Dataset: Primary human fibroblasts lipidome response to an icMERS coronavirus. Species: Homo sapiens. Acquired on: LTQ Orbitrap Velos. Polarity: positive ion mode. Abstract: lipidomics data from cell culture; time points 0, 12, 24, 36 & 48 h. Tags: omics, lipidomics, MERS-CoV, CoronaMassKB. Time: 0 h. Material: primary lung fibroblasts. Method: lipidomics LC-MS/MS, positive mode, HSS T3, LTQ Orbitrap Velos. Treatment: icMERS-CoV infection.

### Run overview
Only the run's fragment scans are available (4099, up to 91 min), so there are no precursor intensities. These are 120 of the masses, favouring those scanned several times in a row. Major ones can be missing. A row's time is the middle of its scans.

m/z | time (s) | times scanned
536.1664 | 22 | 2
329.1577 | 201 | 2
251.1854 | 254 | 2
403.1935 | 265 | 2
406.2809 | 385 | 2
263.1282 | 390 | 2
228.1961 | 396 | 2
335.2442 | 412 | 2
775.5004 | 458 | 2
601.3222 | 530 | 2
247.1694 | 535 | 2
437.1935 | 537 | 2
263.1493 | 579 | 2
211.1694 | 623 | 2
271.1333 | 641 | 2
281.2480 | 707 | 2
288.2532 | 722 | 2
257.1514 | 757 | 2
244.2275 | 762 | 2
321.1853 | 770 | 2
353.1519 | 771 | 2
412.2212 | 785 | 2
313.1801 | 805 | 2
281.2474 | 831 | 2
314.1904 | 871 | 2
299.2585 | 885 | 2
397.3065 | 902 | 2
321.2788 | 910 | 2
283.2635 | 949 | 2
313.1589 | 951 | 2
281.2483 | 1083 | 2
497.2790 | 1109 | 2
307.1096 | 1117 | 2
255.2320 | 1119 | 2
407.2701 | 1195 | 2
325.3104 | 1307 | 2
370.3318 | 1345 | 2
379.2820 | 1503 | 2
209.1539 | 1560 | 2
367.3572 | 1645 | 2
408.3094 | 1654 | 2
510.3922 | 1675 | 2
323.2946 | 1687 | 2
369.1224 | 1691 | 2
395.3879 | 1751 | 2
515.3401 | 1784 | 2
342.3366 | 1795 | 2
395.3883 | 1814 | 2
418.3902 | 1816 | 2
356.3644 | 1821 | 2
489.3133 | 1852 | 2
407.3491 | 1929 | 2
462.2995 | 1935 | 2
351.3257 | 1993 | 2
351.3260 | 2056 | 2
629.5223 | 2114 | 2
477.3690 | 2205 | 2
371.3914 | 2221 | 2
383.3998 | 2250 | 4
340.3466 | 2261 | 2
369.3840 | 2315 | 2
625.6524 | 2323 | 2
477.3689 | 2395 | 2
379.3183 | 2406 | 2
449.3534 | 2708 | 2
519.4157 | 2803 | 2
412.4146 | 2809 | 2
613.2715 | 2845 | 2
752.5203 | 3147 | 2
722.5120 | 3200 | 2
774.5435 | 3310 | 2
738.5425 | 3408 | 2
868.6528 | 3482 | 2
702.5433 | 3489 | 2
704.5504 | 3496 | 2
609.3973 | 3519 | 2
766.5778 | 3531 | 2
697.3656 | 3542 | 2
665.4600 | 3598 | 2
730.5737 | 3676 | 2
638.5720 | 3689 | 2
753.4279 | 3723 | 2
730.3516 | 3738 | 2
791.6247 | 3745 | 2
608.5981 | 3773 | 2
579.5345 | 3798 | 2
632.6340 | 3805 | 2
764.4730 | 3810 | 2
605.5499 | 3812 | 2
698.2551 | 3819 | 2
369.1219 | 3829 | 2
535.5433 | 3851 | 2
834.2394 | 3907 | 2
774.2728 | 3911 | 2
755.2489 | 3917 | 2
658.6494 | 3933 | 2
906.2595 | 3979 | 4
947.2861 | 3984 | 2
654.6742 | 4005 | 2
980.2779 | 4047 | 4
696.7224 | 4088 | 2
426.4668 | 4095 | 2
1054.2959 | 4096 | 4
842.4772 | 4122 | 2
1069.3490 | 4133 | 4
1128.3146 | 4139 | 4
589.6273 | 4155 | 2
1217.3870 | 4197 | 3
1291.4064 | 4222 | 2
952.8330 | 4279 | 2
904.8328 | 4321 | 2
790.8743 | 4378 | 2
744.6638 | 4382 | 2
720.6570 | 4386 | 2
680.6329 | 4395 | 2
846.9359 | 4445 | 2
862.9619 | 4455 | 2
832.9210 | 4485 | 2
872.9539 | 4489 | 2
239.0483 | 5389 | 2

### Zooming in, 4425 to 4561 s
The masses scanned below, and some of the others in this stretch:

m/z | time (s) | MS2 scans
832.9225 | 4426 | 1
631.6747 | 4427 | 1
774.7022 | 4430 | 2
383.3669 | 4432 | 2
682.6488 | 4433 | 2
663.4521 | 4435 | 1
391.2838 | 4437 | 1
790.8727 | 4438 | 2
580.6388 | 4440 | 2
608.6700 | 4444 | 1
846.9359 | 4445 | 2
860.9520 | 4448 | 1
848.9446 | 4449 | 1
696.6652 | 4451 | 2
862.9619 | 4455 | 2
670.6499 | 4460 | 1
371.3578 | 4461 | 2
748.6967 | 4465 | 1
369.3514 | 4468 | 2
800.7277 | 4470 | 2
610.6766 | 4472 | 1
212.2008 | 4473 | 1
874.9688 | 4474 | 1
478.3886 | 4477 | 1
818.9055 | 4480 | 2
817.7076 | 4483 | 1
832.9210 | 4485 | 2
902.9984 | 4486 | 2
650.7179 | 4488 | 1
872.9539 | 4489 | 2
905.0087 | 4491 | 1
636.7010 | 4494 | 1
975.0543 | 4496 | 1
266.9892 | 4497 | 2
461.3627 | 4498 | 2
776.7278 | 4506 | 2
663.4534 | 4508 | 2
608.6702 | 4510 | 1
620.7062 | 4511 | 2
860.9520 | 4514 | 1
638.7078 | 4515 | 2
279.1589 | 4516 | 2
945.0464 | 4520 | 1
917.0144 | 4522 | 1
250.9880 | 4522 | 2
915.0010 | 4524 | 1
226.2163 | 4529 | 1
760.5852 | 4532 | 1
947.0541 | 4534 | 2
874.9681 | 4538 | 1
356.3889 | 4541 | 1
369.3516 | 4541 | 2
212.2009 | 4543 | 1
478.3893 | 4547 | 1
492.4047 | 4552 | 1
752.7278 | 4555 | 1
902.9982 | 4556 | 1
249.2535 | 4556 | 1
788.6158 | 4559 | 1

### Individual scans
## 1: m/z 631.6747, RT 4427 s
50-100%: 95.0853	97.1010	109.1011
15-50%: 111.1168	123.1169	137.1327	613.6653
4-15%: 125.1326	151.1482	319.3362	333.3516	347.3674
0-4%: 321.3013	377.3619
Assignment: Likely formula C44H86O ([M+H]+, ion C44H87O+).
Fragment ions:
95.0853 C7H11+
97.1010 C7H13+
109.1011 C8H13+
111.1168 C8H15+
123.1169 C9H15+
125.1326 C9H17+
137.1327 C10H17+
151.1482 C11H19+
319.3362 C23H43+
333.3516 C24H45+
347.3674 C25H47+
613.6653 C44H85+
Possible structures for C44H86O [M+H]+ (probability):
CCCCCCCCC=CCCCCCCCCCCCCC(O)CCCCCCCCCCCC=CCCCCCCCC (in silico) (0.08)
CCCCCCCCC=CCCCCCCCCCCCCCC(=O)CCCCCCCCCCCCCCCCCCCC (in silico) (0.03)
other (0.89)

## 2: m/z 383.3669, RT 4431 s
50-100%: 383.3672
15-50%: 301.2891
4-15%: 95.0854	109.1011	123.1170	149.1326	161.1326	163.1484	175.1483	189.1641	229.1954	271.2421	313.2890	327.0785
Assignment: Composition C28H47+; not identified further.
Fragment ions:
95.0854 C7H11+
109.1011 C8H13+
123.1170 C9H15+
149.1326 C11H17+
161.1326 C12H17+
163.1484 C12H19+
175.1483 C13H19+
189.1641 C14H21+
229.1954 C17H25+
271.2421 C20H31+
301.2891 C22H37+
313.2890 C23H37+
383.3672 C28H47+ precursor

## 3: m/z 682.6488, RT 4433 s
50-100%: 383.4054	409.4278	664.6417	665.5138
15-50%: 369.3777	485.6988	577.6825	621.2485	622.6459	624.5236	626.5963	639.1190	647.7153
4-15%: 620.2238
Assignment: Tentative composition C46H84NO2+.

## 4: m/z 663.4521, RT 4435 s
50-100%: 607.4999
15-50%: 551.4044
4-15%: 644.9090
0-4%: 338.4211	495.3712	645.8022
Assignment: Composition C42H64O4P+; not identified further. This scan alone may not settle the call.

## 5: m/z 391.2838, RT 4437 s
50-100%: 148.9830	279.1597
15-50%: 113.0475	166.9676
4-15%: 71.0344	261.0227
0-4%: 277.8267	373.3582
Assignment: Tentative composition C24H39O4+. This scan alone may not settle the call. Some main peaks are unassigned, so the spectrum may be mixed.

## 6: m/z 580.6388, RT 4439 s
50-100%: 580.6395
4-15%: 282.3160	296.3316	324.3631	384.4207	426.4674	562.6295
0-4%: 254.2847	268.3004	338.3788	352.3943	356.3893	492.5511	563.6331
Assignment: Composition C39H82NO+; not identified further. Likely class: Organonitrogen compounds.
Fragment ions:
254.2847 C17H36N+
268.3004 C18H38N+
282.3160 C19H40N+
296.3316 C20H42N+
324.3631 C22H46N+
338.3788 C23H48N+
352.3943 C24H50N+
356.3893 C23H50NO+
384.4207 C25H54NO+
426.4674 C28H60NO+
492.5511 C34H70N+
562.6295 C39H80N+
580.6395 C39H82NO+ precursor

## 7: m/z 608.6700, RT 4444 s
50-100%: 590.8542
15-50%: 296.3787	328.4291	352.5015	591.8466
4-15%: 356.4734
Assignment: Reads as inorganic or metal-containing ion. This scan alone may not settle the call.

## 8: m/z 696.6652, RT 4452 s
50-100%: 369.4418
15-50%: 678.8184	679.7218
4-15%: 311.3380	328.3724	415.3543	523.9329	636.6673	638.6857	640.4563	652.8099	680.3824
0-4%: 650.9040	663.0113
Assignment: Tentative composition C47H86NO2+. This scan alone may not settle the call.

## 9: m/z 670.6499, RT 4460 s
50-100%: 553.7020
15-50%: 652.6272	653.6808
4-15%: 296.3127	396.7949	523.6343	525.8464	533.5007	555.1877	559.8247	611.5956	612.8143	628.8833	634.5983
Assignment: Tentative composition C45H84NO2+. Some main peaks are unassigned, so the spectrum may be mixed.

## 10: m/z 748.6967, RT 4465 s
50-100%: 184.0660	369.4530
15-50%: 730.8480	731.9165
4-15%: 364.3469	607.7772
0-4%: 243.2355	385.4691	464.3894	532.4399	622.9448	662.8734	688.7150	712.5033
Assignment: Tentative composition C51H90NO2+. Some main peaks are unassigned, so the spectrum may be mixed.

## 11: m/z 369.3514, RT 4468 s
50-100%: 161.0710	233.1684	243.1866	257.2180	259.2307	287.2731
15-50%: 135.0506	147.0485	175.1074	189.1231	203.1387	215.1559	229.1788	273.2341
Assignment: Composition C27H45+; not identified further. This scan alone may not settle the call. Some main peaks are unassigned, so the spectrum may be mixed.

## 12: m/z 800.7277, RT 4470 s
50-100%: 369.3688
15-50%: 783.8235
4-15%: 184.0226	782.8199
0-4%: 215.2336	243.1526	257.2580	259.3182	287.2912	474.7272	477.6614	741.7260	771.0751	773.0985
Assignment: Tentative composition C55H94NO2+. This scan alone may not settle the call. Some main peaks are unassigned, so the spectrum may be mixed.

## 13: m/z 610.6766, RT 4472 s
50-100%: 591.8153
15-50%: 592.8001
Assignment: Tentative composition C41H86NO+. The selected precursor is its M+2 isotope peak.

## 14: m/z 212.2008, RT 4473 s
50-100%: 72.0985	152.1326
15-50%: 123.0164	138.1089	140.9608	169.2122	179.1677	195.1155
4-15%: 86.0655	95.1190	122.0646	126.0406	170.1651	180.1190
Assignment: Tentative composition C13H26NO+. Some main peaks are unassigned, so the spectrum may be mixed.

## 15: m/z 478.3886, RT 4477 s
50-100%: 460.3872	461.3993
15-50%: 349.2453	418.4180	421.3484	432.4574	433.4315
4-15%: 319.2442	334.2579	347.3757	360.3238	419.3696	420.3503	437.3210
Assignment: Tentative composition C29H52NO4+. Some main peaks are unassigned, so the spectrum may be mixed.

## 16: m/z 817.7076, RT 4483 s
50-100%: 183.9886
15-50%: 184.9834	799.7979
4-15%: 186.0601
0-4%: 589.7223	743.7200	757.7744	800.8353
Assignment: Tentative composition C47H96N2O6P+. The selected precursor is its M+2 isotope peak.

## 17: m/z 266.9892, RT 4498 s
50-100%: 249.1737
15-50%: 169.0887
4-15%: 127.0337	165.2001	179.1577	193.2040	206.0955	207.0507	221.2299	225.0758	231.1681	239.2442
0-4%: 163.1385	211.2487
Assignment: Reads as inorganic or metal-containing ion. This scan alone may not settle the call.

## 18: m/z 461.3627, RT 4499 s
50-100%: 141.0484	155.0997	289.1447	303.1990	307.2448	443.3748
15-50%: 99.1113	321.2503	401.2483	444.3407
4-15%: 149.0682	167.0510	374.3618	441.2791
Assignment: Tentative composition C29H49O4+. This scan alone may not settle the call. Some main peaks are unassigned, so the spectrum may be mixed.

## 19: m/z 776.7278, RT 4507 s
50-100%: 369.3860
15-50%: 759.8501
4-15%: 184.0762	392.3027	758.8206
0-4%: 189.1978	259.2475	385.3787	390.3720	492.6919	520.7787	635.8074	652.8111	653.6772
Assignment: Tentative composition C53H94NO2+. This scan alone may not settle the call. Some main peaks are unassigned, so the spectrum may be mixed.

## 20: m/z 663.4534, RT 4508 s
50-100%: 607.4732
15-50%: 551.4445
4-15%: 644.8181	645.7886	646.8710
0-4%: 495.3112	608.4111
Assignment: Composition C42H64O4P+; not identified further. This scan alone may not settle the call.

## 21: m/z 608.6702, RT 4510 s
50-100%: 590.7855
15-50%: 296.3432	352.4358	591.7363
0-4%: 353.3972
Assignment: Tentative composition C41H86NO+.

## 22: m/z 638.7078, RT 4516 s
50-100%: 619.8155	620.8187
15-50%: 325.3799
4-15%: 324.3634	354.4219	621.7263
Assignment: Reads as inorganic or metal-containing ion.

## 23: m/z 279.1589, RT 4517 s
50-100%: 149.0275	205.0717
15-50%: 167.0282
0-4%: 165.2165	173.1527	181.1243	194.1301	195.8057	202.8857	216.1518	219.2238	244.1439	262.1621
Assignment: Tentative composition C16H23O4+. Some main peaks are unassigned, so the spectrum may be mixed.

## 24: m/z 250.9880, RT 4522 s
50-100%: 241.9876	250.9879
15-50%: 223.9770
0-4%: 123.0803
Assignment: Reads as inorganic or metal-containing ion.

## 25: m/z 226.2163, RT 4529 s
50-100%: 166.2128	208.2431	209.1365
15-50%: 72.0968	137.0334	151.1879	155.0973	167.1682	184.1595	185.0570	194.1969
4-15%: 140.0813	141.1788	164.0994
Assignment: Tentative composition C14H28NO+. This scan alone may not settle the call. Some main peaks are unassigned, so the spectrum may be mixed.

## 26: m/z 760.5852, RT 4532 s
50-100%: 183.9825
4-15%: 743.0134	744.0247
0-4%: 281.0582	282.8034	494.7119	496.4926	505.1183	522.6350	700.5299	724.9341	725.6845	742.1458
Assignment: Tentative composition C42H83NO8P+. This scan alone may not settle the call. Some main peaks are unassigned, so the spectrum may be mixed.

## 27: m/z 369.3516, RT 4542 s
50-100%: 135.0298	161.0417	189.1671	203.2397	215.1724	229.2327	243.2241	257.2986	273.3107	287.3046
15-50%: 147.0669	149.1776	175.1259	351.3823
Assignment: Composition C27H45+; not identified further. This scan alone may not settle the call. Some main peaks are unassigned, so the spectrum may be mixed.

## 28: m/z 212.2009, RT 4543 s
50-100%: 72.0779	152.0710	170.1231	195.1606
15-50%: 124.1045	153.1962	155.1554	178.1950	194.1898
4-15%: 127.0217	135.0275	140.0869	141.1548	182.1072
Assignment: Tentative composition C13H26NO+. Some main peaks are unassigned, so the spectrum may be mixed.

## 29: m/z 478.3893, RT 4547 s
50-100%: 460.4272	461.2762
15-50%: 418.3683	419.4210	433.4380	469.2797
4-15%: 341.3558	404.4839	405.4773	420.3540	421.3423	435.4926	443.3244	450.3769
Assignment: Tentative composition C29H52NO4+. Some main peaks are unassigned, so the spectrum may be mixed.

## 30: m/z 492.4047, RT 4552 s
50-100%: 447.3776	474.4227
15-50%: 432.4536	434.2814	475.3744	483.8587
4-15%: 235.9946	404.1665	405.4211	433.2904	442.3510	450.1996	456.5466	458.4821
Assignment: Tentative composition C30H54NO4+. Some main peaks are unassigned, so the spectrum may be mixed.

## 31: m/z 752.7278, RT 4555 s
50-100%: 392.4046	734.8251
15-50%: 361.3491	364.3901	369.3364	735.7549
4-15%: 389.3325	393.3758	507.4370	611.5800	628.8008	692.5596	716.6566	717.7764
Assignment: Tentative composition C51H94NO2+.

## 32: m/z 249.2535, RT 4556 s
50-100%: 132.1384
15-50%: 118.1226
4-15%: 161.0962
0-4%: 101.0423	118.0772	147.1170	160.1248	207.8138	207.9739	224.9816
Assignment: By mass alone: 132.1384 C7H18NO+, 118.1226 C6H16NO+. No formula scored well. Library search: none.

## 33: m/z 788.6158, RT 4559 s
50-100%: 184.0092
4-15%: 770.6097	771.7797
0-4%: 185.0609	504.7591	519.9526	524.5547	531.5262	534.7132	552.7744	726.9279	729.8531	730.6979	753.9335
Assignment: Tentative composition C44H87NO8P+.

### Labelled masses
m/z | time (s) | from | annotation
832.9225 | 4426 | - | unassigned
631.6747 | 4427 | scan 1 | probably C44H86O [M+H]+
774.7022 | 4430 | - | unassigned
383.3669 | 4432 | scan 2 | C28H47+
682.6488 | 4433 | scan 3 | tentatively C46H84NO2+
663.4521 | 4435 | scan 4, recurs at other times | probably C42H64O4P+ (perhaps background, or a peak's tail)
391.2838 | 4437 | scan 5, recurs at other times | tentatively C24H39O4+ (the spectrum may be mixed) (perhaps background, or a peak's tail)
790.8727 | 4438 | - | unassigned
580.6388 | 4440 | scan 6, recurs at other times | C39H82NO+ (perhaps background, or a peak's tail)
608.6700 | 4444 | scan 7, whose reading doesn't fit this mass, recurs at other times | unassigned (perhaps background, or a peak's tail)
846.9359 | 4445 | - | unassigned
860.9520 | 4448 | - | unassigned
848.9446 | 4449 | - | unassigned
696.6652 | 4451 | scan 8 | tentatively C47H86NO2+
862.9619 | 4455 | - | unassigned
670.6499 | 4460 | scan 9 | tentatively C45H84NO2+ (the spectrum may be mixed)
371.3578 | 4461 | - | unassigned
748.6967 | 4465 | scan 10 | tentatively C51H90NO2+ (the spectrum may be mixed)
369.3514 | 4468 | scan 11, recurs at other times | probably C27H45+ (the spectrum may be mixed) (perhaps background, or a peak's tail)
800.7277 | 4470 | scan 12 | tentatively C55H94NO2+ (the spectrum may be mixed)
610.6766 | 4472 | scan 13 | perhaps an isotope peak of C41H86NO+
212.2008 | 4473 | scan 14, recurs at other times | tentatively C13H26NO+ (the spectrum may be mixed) (perhaps background, or a peak's tail)
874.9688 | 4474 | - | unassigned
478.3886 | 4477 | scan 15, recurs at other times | tentatively C29H52NO4+ (the spectrum may be mixed) (perhaps background, or a peak's tail)
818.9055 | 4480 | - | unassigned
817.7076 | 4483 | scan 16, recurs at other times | perhaps an isotope peak of C47H96N2O6P+ (perhaps background, or a peak's tail)
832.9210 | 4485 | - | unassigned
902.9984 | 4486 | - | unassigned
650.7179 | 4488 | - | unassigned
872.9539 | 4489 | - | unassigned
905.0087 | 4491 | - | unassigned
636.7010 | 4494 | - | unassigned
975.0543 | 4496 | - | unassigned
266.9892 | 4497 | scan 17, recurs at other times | probably an inorganic or metal-containing ion (perhaps background, or a peak's tail)
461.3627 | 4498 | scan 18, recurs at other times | tentatively C29H49O4+ (the spectrum may be mixed) (perhaps background, or a peak's tail)
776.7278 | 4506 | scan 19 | tentatively C53H94NO2+ (the spectrum may be mixed)
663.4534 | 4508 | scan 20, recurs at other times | probably C42H64O4P+ (perhaps background, or a peak's tail)
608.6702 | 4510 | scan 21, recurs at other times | tentatively C41H86NO+ (perhaps background, or a peak's tail)
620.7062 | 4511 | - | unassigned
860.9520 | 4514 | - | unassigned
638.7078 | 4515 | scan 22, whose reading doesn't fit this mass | unassigned
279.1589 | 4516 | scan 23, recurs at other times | tentatively C16H23O4+ (the spectrum may be mixed) (perhaps background, or a peak's tail)
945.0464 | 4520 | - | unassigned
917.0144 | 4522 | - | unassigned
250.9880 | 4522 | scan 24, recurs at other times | probably an inorganic or metal-containing ion (perhaps background, or a peak's tail)
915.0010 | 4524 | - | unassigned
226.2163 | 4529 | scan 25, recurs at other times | tentatively C14H28NO+ (the spectrum may be mixed) (perhaps background, or a peak's tail)
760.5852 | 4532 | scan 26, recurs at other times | tentatively C42H83NO8P+ (the spectrum may be mixed) (perhaps background, or a peak's tail)
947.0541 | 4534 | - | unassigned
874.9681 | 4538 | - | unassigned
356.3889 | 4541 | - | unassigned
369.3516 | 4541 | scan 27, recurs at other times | probably C27H45+ (the spectrum may be mixed) (perhaps background, or a peak's tail)
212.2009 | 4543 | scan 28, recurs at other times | tentatively C13H26NO+ (the spectrum may be mixed) (perhaps background, or a peak's tail)
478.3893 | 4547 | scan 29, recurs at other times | tentatively C29H52NO4+ (the spectrum may be mixed) (perhaps background, or a peak's tail)
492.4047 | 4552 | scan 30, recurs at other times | tentatively C30H54NO4+ (the spectrum may be mixed) (perhaps background, or a peak's tail)
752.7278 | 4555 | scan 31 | tentatively C51H94NO2+
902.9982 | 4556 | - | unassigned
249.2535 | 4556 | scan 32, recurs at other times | unassigned (perhaps background, or a peak's tail)
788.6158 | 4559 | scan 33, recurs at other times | tentatively C44H87NO8P+ (perhaps background, or a peak's tail)